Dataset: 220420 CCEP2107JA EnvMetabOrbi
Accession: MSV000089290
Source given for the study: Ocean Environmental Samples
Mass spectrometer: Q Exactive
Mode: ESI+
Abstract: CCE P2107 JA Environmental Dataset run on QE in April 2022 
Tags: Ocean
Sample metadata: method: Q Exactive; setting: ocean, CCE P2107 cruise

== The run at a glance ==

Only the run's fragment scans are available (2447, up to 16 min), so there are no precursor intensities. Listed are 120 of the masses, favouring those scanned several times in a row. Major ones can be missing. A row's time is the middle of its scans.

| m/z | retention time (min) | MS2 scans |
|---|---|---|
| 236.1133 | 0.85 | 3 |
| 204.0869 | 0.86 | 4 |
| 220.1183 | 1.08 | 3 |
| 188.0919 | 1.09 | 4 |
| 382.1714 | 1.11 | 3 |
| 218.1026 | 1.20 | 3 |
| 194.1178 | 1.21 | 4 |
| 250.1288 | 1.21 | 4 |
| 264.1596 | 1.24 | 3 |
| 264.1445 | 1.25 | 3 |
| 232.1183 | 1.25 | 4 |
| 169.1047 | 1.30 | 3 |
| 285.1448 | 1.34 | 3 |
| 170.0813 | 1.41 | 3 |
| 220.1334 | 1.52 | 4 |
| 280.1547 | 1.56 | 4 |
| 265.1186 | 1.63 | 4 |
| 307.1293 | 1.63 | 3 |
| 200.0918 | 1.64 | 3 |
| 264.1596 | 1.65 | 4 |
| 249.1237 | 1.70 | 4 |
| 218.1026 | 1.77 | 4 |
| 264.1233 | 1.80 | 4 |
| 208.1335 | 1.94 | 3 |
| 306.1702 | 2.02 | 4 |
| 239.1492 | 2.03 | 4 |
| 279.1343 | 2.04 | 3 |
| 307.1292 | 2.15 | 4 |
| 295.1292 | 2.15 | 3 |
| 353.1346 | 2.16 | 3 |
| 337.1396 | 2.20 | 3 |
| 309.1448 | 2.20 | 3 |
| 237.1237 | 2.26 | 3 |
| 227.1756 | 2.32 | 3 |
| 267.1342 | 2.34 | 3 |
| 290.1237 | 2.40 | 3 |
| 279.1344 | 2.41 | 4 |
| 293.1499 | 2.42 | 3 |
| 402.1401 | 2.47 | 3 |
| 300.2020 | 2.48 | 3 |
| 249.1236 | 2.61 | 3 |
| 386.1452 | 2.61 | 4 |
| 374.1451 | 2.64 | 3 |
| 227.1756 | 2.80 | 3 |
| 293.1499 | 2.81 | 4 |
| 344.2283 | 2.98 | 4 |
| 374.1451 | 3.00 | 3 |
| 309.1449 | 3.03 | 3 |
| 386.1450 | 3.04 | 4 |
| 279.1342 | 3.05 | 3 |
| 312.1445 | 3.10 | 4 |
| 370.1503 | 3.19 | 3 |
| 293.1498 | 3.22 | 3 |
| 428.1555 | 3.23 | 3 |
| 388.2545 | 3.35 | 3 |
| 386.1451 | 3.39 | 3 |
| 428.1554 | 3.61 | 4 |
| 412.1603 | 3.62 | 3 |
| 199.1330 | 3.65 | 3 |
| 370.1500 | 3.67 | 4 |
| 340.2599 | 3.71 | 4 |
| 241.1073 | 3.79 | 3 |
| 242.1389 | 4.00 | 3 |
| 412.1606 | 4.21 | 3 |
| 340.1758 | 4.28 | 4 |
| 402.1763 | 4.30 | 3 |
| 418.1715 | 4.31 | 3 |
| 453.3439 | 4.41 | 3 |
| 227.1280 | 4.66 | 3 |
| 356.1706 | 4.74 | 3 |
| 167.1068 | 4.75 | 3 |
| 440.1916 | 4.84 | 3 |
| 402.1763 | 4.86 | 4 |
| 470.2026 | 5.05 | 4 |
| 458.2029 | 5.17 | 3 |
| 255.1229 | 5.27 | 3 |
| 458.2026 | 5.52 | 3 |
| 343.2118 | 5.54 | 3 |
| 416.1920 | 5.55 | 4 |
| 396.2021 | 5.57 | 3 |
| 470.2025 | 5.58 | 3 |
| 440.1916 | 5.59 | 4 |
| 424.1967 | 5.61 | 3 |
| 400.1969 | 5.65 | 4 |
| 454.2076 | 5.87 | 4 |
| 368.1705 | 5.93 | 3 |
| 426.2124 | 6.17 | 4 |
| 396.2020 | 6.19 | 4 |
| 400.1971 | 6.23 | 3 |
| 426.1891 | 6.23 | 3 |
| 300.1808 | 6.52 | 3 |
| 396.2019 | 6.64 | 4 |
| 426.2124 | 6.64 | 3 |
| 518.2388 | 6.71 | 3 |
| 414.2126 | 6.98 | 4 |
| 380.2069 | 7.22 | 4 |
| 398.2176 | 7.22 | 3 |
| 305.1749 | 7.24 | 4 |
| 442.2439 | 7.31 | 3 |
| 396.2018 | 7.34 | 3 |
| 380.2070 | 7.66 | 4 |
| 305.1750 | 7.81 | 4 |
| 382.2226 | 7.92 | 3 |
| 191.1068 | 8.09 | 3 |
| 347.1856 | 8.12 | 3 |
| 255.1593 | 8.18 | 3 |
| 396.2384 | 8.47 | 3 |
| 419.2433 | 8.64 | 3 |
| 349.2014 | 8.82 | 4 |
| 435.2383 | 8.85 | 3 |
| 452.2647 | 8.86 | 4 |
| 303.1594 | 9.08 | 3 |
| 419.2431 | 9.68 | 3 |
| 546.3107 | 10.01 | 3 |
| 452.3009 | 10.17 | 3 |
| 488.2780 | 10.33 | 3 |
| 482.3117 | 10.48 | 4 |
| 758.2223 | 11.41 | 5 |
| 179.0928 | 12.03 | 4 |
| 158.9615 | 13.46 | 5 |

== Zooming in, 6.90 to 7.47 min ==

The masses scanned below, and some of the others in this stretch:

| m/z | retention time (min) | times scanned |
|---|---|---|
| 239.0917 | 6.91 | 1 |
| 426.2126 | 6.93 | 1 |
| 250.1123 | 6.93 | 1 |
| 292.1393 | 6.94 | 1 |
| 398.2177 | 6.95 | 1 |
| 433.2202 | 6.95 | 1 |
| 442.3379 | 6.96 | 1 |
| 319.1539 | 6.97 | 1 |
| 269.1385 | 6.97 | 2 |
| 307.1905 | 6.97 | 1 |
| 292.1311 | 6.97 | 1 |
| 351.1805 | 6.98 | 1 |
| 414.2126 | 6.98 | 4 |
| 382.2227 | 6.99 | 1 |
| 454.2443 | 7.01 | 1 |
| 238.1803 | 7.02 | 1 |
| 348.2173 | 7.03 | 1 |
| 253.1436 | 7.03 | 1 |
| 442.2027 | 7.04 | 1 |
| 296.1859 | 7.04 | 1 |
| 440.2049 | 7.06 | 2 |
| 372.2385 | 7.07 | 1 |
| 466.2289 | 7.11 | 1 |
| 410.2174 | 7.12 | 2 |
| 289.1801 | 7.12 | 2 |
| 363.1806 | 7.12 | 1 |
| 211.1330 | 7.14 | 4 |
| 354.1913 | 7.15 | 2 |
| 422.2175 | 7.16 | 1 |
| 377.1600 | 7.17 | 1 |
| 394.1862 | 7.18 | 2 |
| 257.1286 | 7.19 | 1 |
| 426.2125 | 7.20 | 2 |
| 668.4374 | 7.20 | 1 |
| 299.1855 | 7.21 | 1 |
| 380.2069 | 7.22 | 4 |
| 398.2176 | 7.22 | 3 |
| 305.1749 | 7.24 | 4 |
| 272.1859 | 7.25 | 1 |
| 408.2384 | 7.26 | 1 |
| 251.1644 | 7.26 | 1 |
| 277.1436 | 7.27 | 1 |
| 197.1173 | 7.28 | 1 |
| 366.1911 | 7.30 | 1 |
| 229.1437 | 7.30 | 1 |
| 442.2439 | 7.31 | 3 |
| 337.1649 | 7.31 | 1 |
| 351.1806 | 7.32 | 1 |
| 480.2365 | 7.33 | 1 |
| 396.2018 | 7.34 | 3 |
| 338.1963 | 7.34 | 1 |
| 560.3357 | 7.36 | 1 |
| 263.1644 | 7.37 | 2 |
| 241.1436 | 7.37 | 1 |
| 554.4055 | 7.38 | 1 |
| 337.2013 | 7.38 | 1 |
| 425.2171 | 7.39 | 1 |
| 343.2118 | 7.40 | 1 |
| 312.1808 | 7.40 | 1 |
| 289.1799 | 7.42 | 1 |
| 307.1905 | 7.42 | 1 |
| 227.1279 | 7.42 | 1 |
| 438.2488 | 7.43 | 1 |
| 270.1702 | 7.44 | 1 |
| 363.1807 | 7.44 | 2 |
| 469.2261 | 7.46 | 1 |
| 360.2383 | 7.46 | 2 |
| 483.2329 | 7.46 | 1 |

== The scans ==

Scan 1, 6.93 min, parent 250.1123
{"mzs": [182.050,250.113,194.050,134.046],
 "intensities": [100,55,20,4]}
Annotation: Likely N-(3-methylbut-2-enyl)-2-methylsulfanyl-7H-purin-6-amine, CSc1nc(NCC=C(C)C)c2[nH]cnc2n1 (C11H15N5S, [M+H]+). Confidence 0.76. Class: Imidazopyrimidines.
Annotated peaks:
m/z 134.046 C5H4N5+
m/z 182.050 C6H8N5S+ (loss of C5H8)
m/z 194.050 C7H8N5S+ (loss of C4H8)
m/z 250.113 precursor
Structure candidates for C11H15N5S [M+H]+, most likely first:
N-(3-methylbut-2-enyl)-2-methylsulfanyl-7H-purin-6-amine, CSc1nc(NCC=C(C)C)c2[nH]cnc2n1 76%
none of these 24%

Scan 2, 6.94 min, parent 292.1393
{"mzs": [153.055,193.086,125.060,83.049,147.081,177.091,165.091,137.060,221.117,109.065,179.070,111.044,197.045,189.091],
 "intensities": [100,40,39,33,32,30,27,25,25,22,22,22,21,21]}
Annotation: Likely formula C12H18O7 ([M+NH4]+, ion C12H22NO7+). Confidence 0.99.
Annotated peaks:
m/z 83.049 C5H7O+
m/z 109.065 C7H9O+
m/z 111.044 C6H7O2+
m/z 125.060 C7H9O2+
m/z 137.060 C8H9O2+
m/z 147.081 C10H11O+
m/z 153.055 C8H9O3+
m/z 165.091 C10H13O2+
m/z 177.091 C11H13O2+
m/z 179.070 C10H11O3+
m/z 193.086 C11H13O3+
m/z 197.045 C9H9O5+

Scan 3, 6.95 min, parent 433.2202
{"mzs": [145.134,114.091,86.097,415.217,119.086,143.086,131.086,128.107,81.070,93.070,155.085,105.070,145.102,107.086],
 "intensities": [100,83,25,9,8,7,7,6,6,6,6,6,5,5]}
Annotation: Candidate ion formulas, none certain: C20H29N6O5+, score 0.09. By mass alone: 155.085 C12H11+, 145.134 C7H17N2O+, 143.086 C11H11+, 128.107 C7H14NO+, 119.086 C9H11+, 114.091 C6H12NO+, 105.070 C8H9+, 93.070 C7H9+, 86.097 C5H12N+, 81.070 C6H9+. Often a marker: 86.097 (leucine or isoleucine immonium); isomers are possible.

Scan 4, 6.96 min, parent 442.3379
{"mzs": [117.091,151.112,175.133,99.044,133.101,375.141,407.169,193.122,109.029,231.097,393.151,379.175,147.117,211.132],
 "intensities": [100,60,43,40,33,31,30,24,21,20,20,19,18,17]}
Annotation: Likely PPG (7), CC(O)COC(C)COC(C)COC(C)COC(C)COC(C)COC(C)CO or a close isomer (C21H44O8, [M+NH4]+). Confidence 0.74.
Annotated peaks:
m/z 99.044 C5H7O2+
m/z 109.029 C6H5O2+
m/z 117.091 C6H13O2+
m/z 147.117 C11H15+
m/z 151.112 C10H15O+
m/z 175.133 C9H19O3+
m/z 193.122 C12H17O2+
m/z 211.132 C12H19O3+
Structure candidates for C21H44O8 [M+NH4]+, most likely first:
PPG (7), CC(O)COC(C)COC(C)COC(C)COC(C)COC(C)COC(C)CO 43%
none of these 57%

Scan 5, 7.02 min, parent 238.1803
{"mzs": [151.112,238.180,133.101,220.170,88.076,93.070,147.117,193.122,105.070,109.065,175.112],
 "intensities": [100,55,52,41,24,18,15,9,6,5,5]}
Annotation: Likely formula C14H23NO2 ([M+H]+, ion C14H24NO2+). Confidence 0.86.
Annotated peaks:
m/z 88.076 C4H10NO+
m/z 93.070 C7H9+
m/z 105.070 C8H9+
m/z 109.065 C7H9O+
m/z 147.117 C11H15+ (loss of C3H9NO2)
m/z 151.112 C10H15O+ (loss of C4H9NO)
m/z 175.112 C12H15O+
m/z 193.122 C12H17O2+ (loss of C2H7N)
m/z 220.170 C14H22NO+ (loss of H2O)
m/z 238.180 precursor

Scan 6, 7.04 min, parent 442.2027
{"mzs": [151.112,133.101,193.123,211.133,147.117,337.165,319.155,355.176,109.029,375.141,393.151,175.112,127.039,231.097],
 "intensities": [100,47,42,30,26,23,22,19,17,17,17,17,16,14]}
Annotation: By mass alone: 151.112 C10H15O+, 147.117 C11H15+, 127.039 C6H7O3+, 109.029 C6H5O2+.

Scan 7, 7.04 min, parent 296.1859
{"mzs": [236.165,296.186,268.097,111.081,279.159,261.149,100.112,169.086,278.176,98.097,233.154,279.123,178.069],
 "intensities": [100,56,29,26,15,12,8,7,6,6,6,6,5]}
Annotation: Ion formula C16H26NO4+; adduct and structure open. Confidence 1.00.
Annotated peaks:
m/z 98.097 C6H12N+
m/z 100.112 C6H14N+
m/z 111.081 C7H11O+
m/z 169.086 C9H13O3+
m/z 233.154 C15H21O2+ (loss of CH5NO2)
m/z 236.165 C14H22NO2+ (loss of C2H4O2)
m/z 261.149 C16H21O3+ (loss of H2O + NH3)
m/z 278.176 C16H24NO3+ (loss of H2O)
m/z 279.159 C16H23O4+ (loss of NH3)
m/z 296.186 precursor

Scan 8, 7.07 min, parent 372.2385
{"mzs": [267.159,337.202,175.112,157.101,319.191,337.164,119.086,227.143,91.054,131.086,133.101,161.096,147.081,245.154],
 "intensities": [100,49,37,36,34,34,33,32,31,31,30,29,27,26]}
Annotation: Likely formula C19H30O6 ([M+NH4]+, ion C19H34NO6+). Confidence 0.98.
Annotated peaks:
m/z 91.054 C7H7+
m/z 119.086 C9H11+
m/z 147.081 C10H11O+
m/z 157.101 C12H13+
m/z 161.096 C11H13O+
m/z 175.112 C12H15O+
m/z 227.143 C16H19O+
m/z 245.154 C16H21O2+
m/z 267.159 C15H23O4+
m/z 319.191 C19H27O4+ (loss of 2 H2O + NH3)
m/z 337.202 C19H29O5+ (loss of H2O + NH3)

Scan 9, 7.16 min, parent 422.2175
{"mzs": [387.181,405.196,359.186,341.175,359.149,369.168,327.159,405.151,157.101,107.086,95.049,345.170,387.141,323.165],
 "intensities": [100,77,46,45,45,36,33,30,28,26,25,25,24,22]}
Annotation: Likely formula C22H28O7 ([M+NH4]+, ion C22H32NO7+). Confidence 0.93.
Annotated peaks:
m/z 95.049 C6H7O+
m/z 107.086 C8H11+
m/z 157.101 C12H13+
m/z 323.165 C21H23O3+
m/z 327.159 C20H23O4+
m/z 341.175 C21H25O4+
m/z 345.170 C20H25O5+ (loss of C2H7NO2)
m/z 359.149 C20H23O6+
m/z 359.186 C21H27O5+ (loss of CH5NO2)
m/z 387.181 C22H27O6+ (loss of H2O + NH3)

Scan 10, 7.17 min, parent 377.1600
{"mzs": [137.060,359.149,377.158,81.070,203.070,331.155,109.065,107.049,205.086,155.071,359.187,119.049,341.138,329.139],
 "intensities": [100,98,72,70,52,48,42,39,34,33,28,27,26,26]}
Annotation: Ion formula C20H25O7+; adduct and structure open. Confidence 1.00.
Annotated peaks:
m/z 81.070 C6H9+
m/z 107.049 C7H7O+
m/z 109.065 C7H9O+
m/z 119.049 C8H7O+
m/z 137.060 C8H9O2+
m/z 155.071 C8H11O3+
m/z 203.070 C12H11O3+
m/z 205.086 C12H13O3+
m/z 329.139 C19H21O5+ (loss of CH4O2)
m/z 331.155 C19H23O5+ (loss of CH2O2)
m/z 341.138 C20H21O5+ (loss of 2 H2O)
m/z 359.149 C20H23O6+ (loss of H2O)
m/z 377.158 precursor

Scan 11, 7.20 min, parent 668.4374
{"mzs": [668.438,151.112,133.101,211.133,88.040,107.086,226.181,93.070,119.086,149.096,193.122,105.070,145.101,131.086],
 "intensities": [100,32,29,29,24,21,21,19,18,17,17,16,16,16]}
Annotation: Ion formula C36H62NO10+; adduct and structure open. Confidence 0.92.
Annotated peaks:
m/z 88.040 C3H6NO2+
m/z 93.070 C7H9+
m/z 105.070 C8H9+
m/z 107.086 C8H11+
m/z 119.086 C9H11+
m/z 151.112 C10H15O+
m/z 193.122 C12H17O2+
m/z 211.133 C12H19O3+
m/z 226.181 C13H24NO2+
m/z 668.438 precursor

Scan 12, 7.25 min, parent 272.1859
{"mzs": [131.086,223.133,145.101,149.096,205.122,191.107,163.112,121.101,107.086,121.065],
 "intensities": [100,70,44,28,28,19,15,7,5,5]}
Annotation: Ion formula C14H26NO4+; adduct and structure open. Confidence 1.00.
Annotated peaks:
m/z 107.086 C8H11+
m/z 121.065 C8H9O+
m/z 163.112 C11H15O+
m/z 191.107 C12H15O2+
m/z 205.122 C13H17O2+
m/z 223.133 C13H19O3+

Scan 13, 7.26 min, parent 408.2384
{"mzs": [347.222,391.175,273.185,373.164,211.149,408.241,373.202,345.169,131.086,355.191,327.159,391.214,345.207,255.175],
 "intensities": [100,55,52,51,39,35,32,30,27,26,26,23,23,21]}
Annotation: Likely formula C22H30O6 ([M+NH4]+, ion C22H34NO6+). Confidence 0.94.
Annotated peaks:
m/z 211.149 C16H19+
m/z 255.175 C18H23O+
m/z 273.185 C18H25O2+
m/z 327.159 C20H23O4+
m/z 345.169 C20H25O5+
m/z 345.207 C21H29O4+ (loss of CH5NO2)
m/z 347.222 C21H31O4+ (loss of CH3NO2)
m/z 355.191 C22H27O4+ (loss of 2 H2O + NH3)
m/z 373.202 C22H29O5+ (loss of H2O + NH3)
m/z 408.241 precursor

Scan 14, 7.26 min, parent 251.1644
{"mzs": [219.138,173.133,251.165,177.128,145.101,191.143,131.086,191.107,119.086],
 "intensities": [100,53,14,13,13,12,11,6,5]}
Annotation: Likely formula C15H22O3 ([M+H]+, ion C15H23O3+). Confidence 0.92.
Annotated peaks:
m/z 119.086 C9H11+
m/z 173.133 C13H17+ (loss of C2H6O3)
m/z 177.128 C12H17O+ (loss of C3H6O2)
m/z 191.107 C12H15O2+ (loss of C3H8O)
m/z 191.143 C13H19O+ (loss of C2H4O2)
m/z 219.138 C14H19O2+ (loss of CH4O)
m/z 251.165 precursor

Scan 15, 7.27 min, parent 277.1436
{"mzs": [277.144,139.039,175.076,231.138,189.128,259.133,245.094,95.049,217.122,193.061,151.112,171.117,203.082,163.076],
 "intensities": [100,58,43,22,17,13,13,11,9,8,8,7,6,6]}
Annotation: Ion formula C16H21O4+; adduct and structure open. Confidence 1.00.
Annotated peaks:
m/z 95.049 C6H7O+
m/z 139.039 C7H7O3+
m/z 151.112 C10H15O+
m/z 163.076 C10H11O2+
m/z 171.117 C13H15+
m/z 175.076 C11H11O2+
m/z 189.128 C13H17O+ (loss of C3H4O3)
m/z 217.122 C14H17O2+ (loss of C2H4O2)
m/z 231.138 C15H19O2+ (loss of CH2O2)
m/z 259.133 C16H19O3+ (loss of H2O)
m/z 277.144 precursor

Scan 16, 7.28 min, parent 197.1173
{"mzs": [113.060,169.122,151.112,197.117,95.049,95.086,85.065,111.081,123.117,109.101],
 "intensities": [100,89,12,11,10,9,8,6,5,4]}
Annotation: Ion formula C11H17O3+; adduct and structure open. Confidence 1.00.
Annotated peaks:
m/z 85.065 C5H9O+
m/z 95.049 C6H7O+
m/z 95.086 C7H11+
m/z 109.101 C8H13+ (loss of C3H4O3)
m/z 111.081 C7H11O+ (loss of C4H6O2)
m/z 113.060 C6H9O2+ (loss of C5H8O)
m/z 123.117 C9H15+ (loss of C2H2O3)
m/z 151.112 C10H15O+ (loss of CH2O2)
m/z 169.122 C10H17O2+ (loss of CO)
m/z 197.117 precursor

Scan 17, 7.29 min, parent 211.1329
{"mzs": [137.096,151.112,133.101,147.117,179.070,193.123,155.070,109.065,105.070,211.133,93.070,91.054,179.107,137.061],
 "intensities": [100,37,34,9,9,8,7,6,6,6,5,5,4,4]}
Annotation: Ion formula C12H19O3+; adduct and structure open. Confidence 1.00.
Annotated peaks:
m/z 91.054 C7H7+
m/z 93.070 C7H9+
m/z 105.070 C8H9+
m/z 109.065 C7H9O+
m/z 137.061 C8H9O2+ (loss of C4H10O)
m/z 137.096 C9H13O+ (loss of C3H6O2)
m/z 147.117 C11H15+ (loss of CH2O2 + H2O)
m/z 151.112 C10H15O+ (loss of C2H4O2)
m/z 155.070 C8H11O3+ (loss of C4H8)
m/z 179.107 C11H15O2+ (loss of CH4O)
m/z 193.123 C12H17O2+ (loss of H2O)
m/z 211.133 precursor

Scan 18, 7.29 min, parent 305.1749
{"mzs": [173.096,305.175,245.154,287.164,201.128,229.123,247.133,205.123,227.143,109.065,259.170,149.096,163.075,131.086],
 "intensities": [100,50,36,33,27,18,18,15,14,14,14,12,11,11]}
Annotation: Ion formula C18H25O4+; adduct and structure open. Confidence 1.00.
Annotated peaks:
m/z 109.065 C7H9O+
m/z 163.075 C10H11O2+
m/z 173.096 C12H13O+
m/z 201.128 C14H17O+
m/z 205.123 C13H17O2+
m/z 227.143 C16H19O+ (loss of C2H6O3)
m/z 229.123 C15H17O2+ (loss of C3H8O2)
m/z 245.154 C16H21O2+ (loss of C2H4O2)
m/z 247.133 C15H19O3+ (loss of C3H6O)
m/z 259.170 C17H23O2+ (loss of CH2O2)
m/z 287.164 C18H23O3+ (loss of H2O)
m/z 305.175 precursor

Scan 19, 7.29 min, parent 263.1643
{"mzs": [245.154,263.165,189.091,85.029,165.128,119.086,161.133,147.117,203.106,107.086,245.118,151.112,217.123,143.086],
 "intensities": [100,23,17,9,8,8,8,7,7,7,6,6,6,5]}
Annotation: Likely formula C16H22O3 ([M+H]+, ion C16H23O3+). Confidence 0.94.
Annotated peaks:
m/z 85.029 C4H5O2+
m/z 107.086 C8H11+
m/z 119.086 C9H11+
m/z 143.086 C11H11+
m/z 147.117 C11H15+
m/z 151.112 C10H15O+
m/z 161.133 C12H17+
m/z 165.128 C11H17O+ (loss of C5H6O2)
m/z 189.091 C12H13O2+ (loss of C4H10O)
m/z 203.106 C13H15O2+ (loss of C3H8O)
m/z 217.123 C14H17O2+ (loss of C2H6O)
m/z 245.154 C16H21O2+ (loss of H2O)
m/z 263.165 precursor

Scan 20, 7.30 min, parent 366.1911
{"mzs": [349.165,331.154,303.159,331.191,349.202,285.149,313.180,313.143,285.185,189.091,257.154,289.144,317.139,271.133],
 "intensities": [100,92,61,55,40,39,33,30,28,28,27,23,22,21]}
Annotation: Likely formula C19H24O6 ([M+NH4]+, ion C19H28NO6+). Confidence 0.96.
Annotated peaks:
m/z 189.091 C12H13O2+
m/z 257.154 C17H21O2+
m/z 271.133 C17H19O3+
m/z 285.149 C18H21O3+
m/z 289.144 C17H21O4+ (loss of C2H7NO2)
m/z 303.159 C18H23O4+ (loss of CH5NO2)
m/z 313.143 C19H21O4+ (loss of 2 H2O + NH3)
m/z 317.139 C18H21O5+
m/z 331.154 C19H23O5+ (loss of H2O + NH3)
m/z 349.165 C19H25O6+ (loss of NH3)

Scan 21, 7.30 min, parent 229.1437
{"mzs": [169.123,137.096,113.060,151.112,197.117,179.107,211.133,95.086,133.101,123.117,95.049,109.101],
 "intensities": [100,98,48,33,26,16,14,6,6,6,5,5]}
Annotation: Likely formula C12H20O4 ([M+H]+, ion C12H21O4+). Confidence 0.98.
Annotated peaks:
m/z 95.049 C6H7O+
m/z 95.086 C7H11+
m/z 109.101 C8H13+
m/z 113.060 C6H9O2+
m/z 123.117 C9H15+
m/z 137.096 C9H13O+ (loss of C3H8O3)
m/z 151.112 C10H15O+ (loss of C2H6O3)
m/z 169.123 C10H17O2+ (loss of C2H4O2)
m/z 179.107 C11H15O2+
m/z 197.117 C11H17O3+ (loss of CH4O)
m/z 211.133 C12H19O3+ (loss of H2O)

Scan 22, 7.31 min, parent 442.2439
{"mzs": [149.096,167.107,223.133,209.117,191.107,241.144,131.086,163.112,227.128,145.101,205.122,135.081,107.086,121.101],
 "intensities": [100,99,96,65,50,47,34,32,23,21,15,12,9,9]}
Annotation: Likely formula C22H32O8 ([M+NH4]+, ion C22H36NO8+). Confidence 0.99.
Annotated peaks:
m/z 107.086 C8H11+
m/z 135.081 C9H11O+
m/z 163.112 C11H15O+
m/z 167.107 C10H15O2+
m/z 191.107 C12H15O2+
m/z 205.122 C13H17O2+
m/z 209.117 C12H17O3+
m/z 223.133 C13H19O3+
m/z 227.128 C12H19O4+
m/z 241.144 C13H21O4+

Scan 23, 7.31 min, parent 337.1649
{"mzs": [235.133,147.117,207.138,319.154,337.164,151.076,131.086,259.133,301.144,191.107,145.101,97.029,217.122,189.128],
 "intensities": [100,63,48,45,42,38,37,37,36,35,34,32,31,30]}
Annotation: Ion formula C18H25O6+; adduct and structure open. Another ion of the same compound would help confirm this. Confidence 0.98.
Annotated peaks:
m/z 97.029 C5H5O2+
m/z 147.117 C11H15+
m/z 151.076 C9H11O2+
m/z 189.128 C13H17O+
m/z 191.107 C12H15O2+
m/z 207.138 C13H19O2+
m/z 217.122 C14H17O2+
m/z 235.133 C14H19O3+
m/z 259.133 C16H19O3+ (loss of C2H6O3)
m/z 301.144 C18H21O4+ (loss of 2 H2O)
m/z 319.154 C18H23O5+ (loss of H2O)
m/z 337.164 precursor

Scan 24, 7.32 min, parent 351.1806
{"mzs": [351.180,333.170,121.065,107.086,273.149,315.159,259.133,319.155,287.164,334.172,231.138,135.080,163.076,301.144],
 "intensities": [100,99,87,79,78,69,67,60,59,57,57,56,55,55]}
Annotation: Ion formula C19H27O6+; adduct and structure open. Confidence 1.00.
Annotated peaks:
m/z 107.086 C8H11+
m/z 121.065 C8H9O+
m/z 135.080 C9H11O+
m/z 163.076 C10H11O2+
m/z 231.138 C15H19O2+
m/z 259.133 C16H19O3+ (loss of C3H8O3)
m/z 273.149 C17H21O3+ (loss of C2H6O3)
m/z 287.164 C18H23O3+ (loss of CH2O2 + H2O)
m/z 301.144 C18H21O4+
m/z 315.159 C19H23O4+ (loss of 2 H2O)
m/z 319.155 C18H23O5+ (loss of CH4O)
m/z 333.170 C19H25O5+ (loss of H2O)
m/z 351.180 precursor

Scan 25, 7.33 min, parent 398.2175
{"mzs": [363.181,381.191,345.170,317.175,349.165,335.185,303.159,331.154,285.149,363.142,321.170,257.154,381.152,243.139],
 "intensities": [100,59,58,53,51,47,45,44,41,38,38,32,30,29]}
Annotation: Likely formula C20H28O7 ([M+NH4]+, ion C20H32NO7+). Confidence 0.95.
Annotated peaks:
m/z 257.154 C17H21O2+
m/z 285.149 C18H21O3+
m/z 303.159 C18H23O4+
m/z 317.175 C19H25O4+
m/z 321.170 C18H25O5+ (loss of C2H7NO2)
m/z 331.154 C19H23O5+
m/z 335.185 C19H27O5+ (loss of CH5NO2)
m/z 345.170 C20H25O5+ (loss of 2 H2O + NH3)
m/z 349.165 C19H25O6+
m/z 363.181 C20H27O6+ (loss of H2O + NH3)
m/z 381.191 C20H29O7+ (loss of NH3)

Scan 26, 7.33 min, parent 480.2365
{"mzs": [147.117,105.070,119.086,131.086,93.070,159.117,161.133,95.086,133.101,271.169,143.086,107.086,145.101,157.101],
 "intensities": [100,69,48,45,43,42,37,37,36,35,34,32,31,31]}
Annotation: Candidate ion formulas, none certain: C21H39NO9P+, score 0.21. By mass alone: 161.133 C12H17+, 159.117 C12H15+, 157.101 C12H13+, 147.117 C11H15+, 143.086 C11H11+, 119.086 C9H11+, 107.086 C8H11+, 105.070 C8H9+, 95.086 C7H11+, 93.070 C7H9+.

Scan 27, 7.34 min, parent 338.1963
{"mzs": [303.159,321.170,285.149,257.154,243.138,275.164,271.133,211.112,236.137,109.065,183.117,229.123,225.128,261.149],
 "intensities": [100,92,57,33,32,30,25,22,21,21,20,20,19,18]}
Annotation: Likely formula C18H24O5 ([M+NH4]+, ion C18H28NO5+). Confidence 0.97.
Annotated peaks:
m/z 109.065 C7H9O+
m/z 183.117 C14H15+
m/z 211.112 C15H15O+
m/z 225.128 C16H17O+
m/z 229.123 C15H17O2+
m/z 243.138 C16H19O2+
m/z 257.154 C17H21O2+
m/z 261.149 C16H21O3+ (loss of C2H7NO2)
m/z 271.133 C17H19O3+
m/z 275.164 C17H23O3+ (loss of CH5NO2)
m/z 285.149 C18H21O3+ (loss of 2 H2O + NH3)
m/z 303.159 C18H23O4+ (loss of H2O + NH3)
m/z 321.170 C18H25O5+ (loss of NH3)

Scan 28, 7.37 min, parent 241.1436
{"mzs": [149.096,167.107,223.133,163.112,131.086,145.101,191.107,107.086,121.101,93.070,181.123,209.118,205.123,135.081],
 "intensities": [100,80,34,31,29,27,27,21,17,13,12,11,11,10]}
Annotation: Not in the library, but it fragments like Methyl jasmonate (CCC=CCC1C(=O)CCC1CC(=O)OC) offset by +15.9949 = +O. Formula C13H20O4, [M+H]+. Treat the relationship as a lead only.
Annotated peaks:
m/z 93.070 C7H9+
m/z 107.086 C8H11+
m/z 135.081 C9H11O+
m/z 163.112 C11H15O+ (loss of C2H6O3)
m/z 167.107 C10H15O2+ (loss of C3H6O2)
m/z 181.123 C11H17O2+ (loss of C2H4O2)
m/z 191.107 C12H15O2+
m/z 205.123 C13H17O2+ (loss of 2 H2O)
m/z 209.118 C12H17O3+ (loss of CH4O)
m/z 223.133 C13H19O3+ (loss of H2O)

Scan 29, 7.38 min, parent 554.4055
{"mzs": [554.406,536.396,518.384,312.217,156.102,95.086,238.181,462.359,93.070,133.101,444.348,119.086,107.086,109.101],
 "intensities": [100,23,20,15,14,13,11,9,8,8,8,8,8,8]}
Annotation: Likely formula C31H55NO7 ([M+H]+, ion C31H56NO7+). Confidence 0.82.
Annotated peaks:
m/z 93.070 C7H9+
m/z 95.086 C7H11+
m/z 107.086 C8H11+
m/z 109.101 C8H13+
m/z 119.086 C9H11+
m/z 156.102 C8H14NO2+
m/z 238.181 C14H24NO2+
m/z 312.217 C17H30NO4+
m/z 444.348 C28H46NO3+
m/z 462.359 C28H48NO4+ (loss of C3H8O3)
m/z 518.384 C31H52NO5+ (loss of 2 H2O)
m/z 536.396 C31H54NO6+ (loss of H2O)
m/z 554.406 precursor

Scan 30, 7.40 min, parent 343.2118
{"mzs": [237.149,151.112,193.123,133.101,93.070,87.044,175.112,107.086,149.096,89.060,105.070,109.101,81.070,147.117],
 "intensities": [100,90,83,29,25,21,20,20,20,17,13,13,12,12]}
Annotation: Likely formula C18H30O6 ([M+H]+, ion C18H31O6+). Confidence 0.98.
Annotated peaks:
m/z 81.070 C6H9+
m/z 87.044 C4H7O2+
m/z 89.060 C4H9O2+
m/z 93.070 C7H9+
m/z 105.070 C8H9+
m/z 107.086 C8H11+
m/z 109.101 C8H13+
m/z 147.117 C11H15+
m/z 151.112 C10H15O+
m/z 175.112 C12H15O+
m/z 193.123 C12H17O2+
m/z 237.149 C14H21O3+
Structure candidates for C18H30O6 [M+H]+, most likely first:
CCC=CCC1C(=O)CCC1CC(=O)OCCOCCOCCO (in silico) 10%
none of these 90%

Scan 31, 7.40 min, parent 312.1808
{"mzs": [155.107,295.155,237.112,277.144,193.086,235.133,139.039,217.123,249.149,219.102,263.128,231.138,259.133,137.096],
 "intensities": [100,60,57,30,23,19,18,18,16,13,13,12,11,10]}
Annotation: Likely formula C16H22O5 ([M+NH4]+, ion C16H26NO5+). Confidence 0.99.
Annotated peaks:
m/z 137.096 C9H13O+
m/z 139.039 C7H7O3+
m/z 155.107 C9H15O2+
m/z 193.086 C11H13O3+
m/z 217.123 C14H17O2+
m/z 219.102 C13H15O3+
m/z 231.138 C15H19O2+
m/z 235.133 C14H19O3+ (loss of C2H7NO2)
m/z 237.112 C13H17O4+ (loss of C3H9NO)
m/z 249.149 C15H21O3+ (loss of CH5NO2)
m/z 259.133 C16H19O3+ (loss of 2 H2O + NH3)
m/z 263.128 C15H19O4+
m/z 277.144 C16H21O4+ (loss of H2O + NH3)
m/z 295.155 C16H23O5+ (loss of NH3)

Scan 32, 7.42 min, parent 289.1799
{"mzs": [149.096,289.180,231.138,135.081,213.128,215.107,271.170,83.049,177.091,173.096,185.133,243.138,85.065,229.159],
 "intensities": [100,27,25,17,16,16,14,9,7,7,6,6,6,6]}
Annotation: Ion formula C18H25O3+; adduct and structure open. Confidence 1.00.
Annotated peaks:
m/z 83.049 C5H7O+
m/z 85.065 C5H9O+
m/z 135.081 C9H11O+
m/z 173.096 C12H13O+
m/z 177.091 C11H13O2+
m/z 185.133 C14H17+
m/z 213.128 C15H17O+ (loss of C3H8O2)
m/z 215.107 C14H15O2+ (loss of C4H10O)
m/z 229.159 C16H21O+ (loss of C2H4O2)
m/z 231.138 C15H19O2+ (loss of C3H6O)
m/z 243.138 C16H19O2+ (loss of C2H6O)
m/z 271.170 C18H23O2+ (loss of H2O)
m/z 289.180 precursor

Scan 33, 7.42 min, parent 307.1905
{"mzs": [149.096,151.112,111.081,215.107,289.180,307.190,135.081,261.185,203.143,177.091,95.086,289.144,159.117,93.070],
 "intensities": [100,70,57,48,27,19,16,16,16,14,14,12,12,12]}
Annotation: Ion formula C18H27O4+; adduct and structure open. Confidence 1.00.
Annotated peaks:
m/z 93.070 C7H9+
m/z 95.086 C7H11+
m/z 111.081 C7H11O+
m/z 135.081 C9H11O+
m/z 151.112 C10H15O+
m/z 159.117 C12H15+
m/z 177.091 C11H13O2+
m/z 203.143 C14H19O+
m/z 261.185 C17H25O2+ (loss of CH2O2)
m/z 289.180 C18H25O3+ (loss of H2O)
m/z 307.190 precursor

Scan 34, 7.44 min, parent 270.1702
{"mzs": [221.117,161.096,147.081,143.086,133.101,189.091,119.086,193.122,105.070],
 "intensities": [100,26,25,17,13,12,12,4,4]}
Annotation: Ion formula C14H24NO4+; adduct and structure open. Confidence 1.00.
Annotated peaks:
m/z 105.070 C8H9+
m/z 119.086 C9H11+
m/z 143.086 C11H11+
m/z 147.081 C10H11O+
m/z 161.096 C11H13O+
m/z 189.091 C12H13O2+
m/z 193.122 C12H17O2+ (loss of C2H7NO2)
m/z 221.117 C13H17O3+

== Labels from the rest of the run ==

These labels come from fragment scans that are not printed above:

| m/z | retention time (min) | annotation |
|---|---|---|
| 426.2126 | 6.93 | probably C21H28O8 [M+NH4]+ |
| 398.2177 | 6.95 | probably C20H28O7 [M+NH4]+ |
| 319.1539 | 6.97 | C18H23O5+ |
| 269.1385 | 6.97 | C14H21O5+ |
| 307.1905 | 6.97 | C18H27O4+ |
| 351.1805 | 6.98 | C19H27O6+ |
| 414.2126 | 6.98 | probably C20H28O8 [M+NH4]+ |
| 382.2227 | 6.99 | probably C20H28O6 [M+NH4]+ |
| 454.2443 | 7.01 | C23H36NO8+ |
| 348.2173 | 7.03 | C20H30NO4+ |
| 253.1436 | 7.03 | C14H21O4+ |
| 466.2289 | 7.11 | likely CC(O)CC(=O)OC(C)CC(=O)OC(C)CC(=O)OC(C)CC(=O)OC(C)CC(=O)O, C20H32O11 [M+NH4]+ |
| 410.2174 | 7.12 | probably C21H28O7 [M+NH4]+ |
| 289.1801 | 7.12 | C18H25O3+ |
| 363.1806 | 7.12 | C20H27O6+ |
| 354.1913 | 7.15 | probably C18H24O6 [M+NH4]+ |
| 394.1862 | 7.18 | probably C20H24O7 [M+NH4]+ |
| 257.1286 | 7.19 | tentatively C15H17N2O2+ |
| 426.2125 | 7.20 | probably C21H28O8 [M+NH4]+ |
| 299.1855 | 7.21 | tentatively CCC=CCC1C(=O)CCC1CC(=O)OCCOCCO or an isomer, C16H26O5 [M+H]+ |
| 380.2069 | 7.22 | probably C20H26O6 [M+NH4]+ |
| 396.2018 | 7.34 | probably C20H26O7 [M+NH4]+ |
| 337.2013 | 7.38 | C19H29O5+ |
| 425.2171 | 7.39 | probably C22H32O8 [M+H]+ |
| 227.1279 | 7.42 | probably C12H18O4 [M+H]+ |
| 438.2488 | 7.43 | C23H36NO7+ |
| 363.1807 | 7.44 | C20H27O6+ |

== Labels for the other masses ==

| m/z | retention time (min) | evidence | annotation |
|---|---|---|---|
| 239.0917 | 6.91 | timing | probably [M+H-2H2O]+ of the molecule that gives 292.1393 (C12H18O7) |
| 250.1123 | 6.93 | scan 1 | likely N-(3-methylbut-2-enyl)-2-methylsulfanyl-7H-purin-6-amine, C11H15N5S [M+H]+ |
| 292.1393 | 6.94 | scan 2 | probably C12H18O7 [M+NH4]+ |
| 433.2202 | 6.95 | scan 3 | unlabelled |
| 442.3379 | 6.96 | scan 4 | likely PPG (7) or an isomer, C21H44O8 [M+NH4]+, usually a lab contaminant |
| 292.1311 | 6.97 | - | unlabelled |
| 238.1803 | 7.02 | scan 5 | probably C14H23NO2 [M+H]+ |
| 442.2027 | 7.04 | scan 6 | unlabelled |
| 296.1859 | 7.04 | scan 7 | C16H26NO4+ |
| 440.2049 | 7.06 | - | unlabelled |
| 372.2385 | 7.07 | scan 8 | probably C19H30O6 [M+NH4]+ |
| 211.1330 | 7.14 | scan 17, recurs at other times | C12H19O3+ (perhaps background, or a peak's tail) |
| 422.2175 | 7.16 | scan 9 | probably C22H28O7 [M+NH4]+ |
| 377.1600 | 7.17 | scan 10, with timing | probably [M+H]+ of the molecule that gives 394.1862 (C20H24O7) |
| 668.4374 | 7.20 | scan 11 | C36H62NO10+ |
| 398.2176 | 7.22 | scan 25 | probably C20H28O7 [M+NH4]+ |
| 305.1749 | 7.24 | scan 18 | C18H25O4+ |
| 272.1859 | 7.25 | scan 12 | C14H26NO4+ |
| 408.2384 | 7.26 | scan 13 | probably C22H30O6 [M+NH4]+ |
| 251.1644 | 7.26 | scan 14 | probably C15H22O3 [M+H]+ |
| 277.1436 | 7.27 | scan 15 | C16H21O4+ |
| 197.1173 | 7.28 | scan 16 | C11H17O3+ |
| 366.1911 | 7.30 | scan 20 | probably C19H24O6 [M+NH4]+ |
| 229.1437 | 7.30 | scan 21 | probably C12H20O4 [M+H]+ |
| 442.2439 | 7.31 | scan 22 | probably C22H32O8 [M+NH4]+ |
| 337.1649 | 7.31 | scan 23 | probably C18H25O6+ |
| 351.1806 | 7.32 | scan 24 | C19H27O6+ |
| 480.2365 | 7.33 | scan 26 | unlabelled |
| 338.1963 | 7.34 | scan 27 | probably C18H24O5 [M+NH4]+ |
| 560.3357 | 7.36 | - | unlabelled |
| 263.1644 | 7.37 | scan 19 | probably C16H22O3 [M+H]+ |
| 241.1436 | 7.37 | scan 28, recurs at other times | probably C13H20O4 [M+H]+ (perhaps background, or a peak's tail) |
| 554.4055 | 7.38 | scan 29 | probably C31H55NO7 [M+H]+ |
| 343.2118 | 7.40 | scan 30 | probably C18H30O6 [M+H]+ |
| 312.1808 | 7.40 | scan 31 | probably C16H22O5 [M+NH4]+ |
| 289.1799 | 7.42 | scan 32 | C18H25O3+ |
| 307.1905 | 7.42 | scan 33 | C18H27O4+ |
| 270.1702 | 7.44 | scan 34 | C14H24NO4+ |
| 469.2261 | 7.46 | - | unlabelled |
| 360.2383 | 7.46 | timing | probably [M+NH4]+ of the molecule that gives 343.2118 (C18H30O6) |
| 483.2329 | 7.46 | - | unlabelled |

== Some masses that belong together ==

- At 6.94 min, 2 masses probably come from one molecule, C12H18O7: 292.1393 [M+NH4]+ and 239.0917 [M+H-2H2O]+.
- At 7.18 min, 2 masses probably come from one molecule, C20H24O7: 394.1862 [M+NH4]+ and 377.1600 [M+H]+.
- At 7.40 min, 2 masses probably come from one molecule, C18H30O6: 343.2118 [M+H]+ and 360.2383 [M+NH4]+.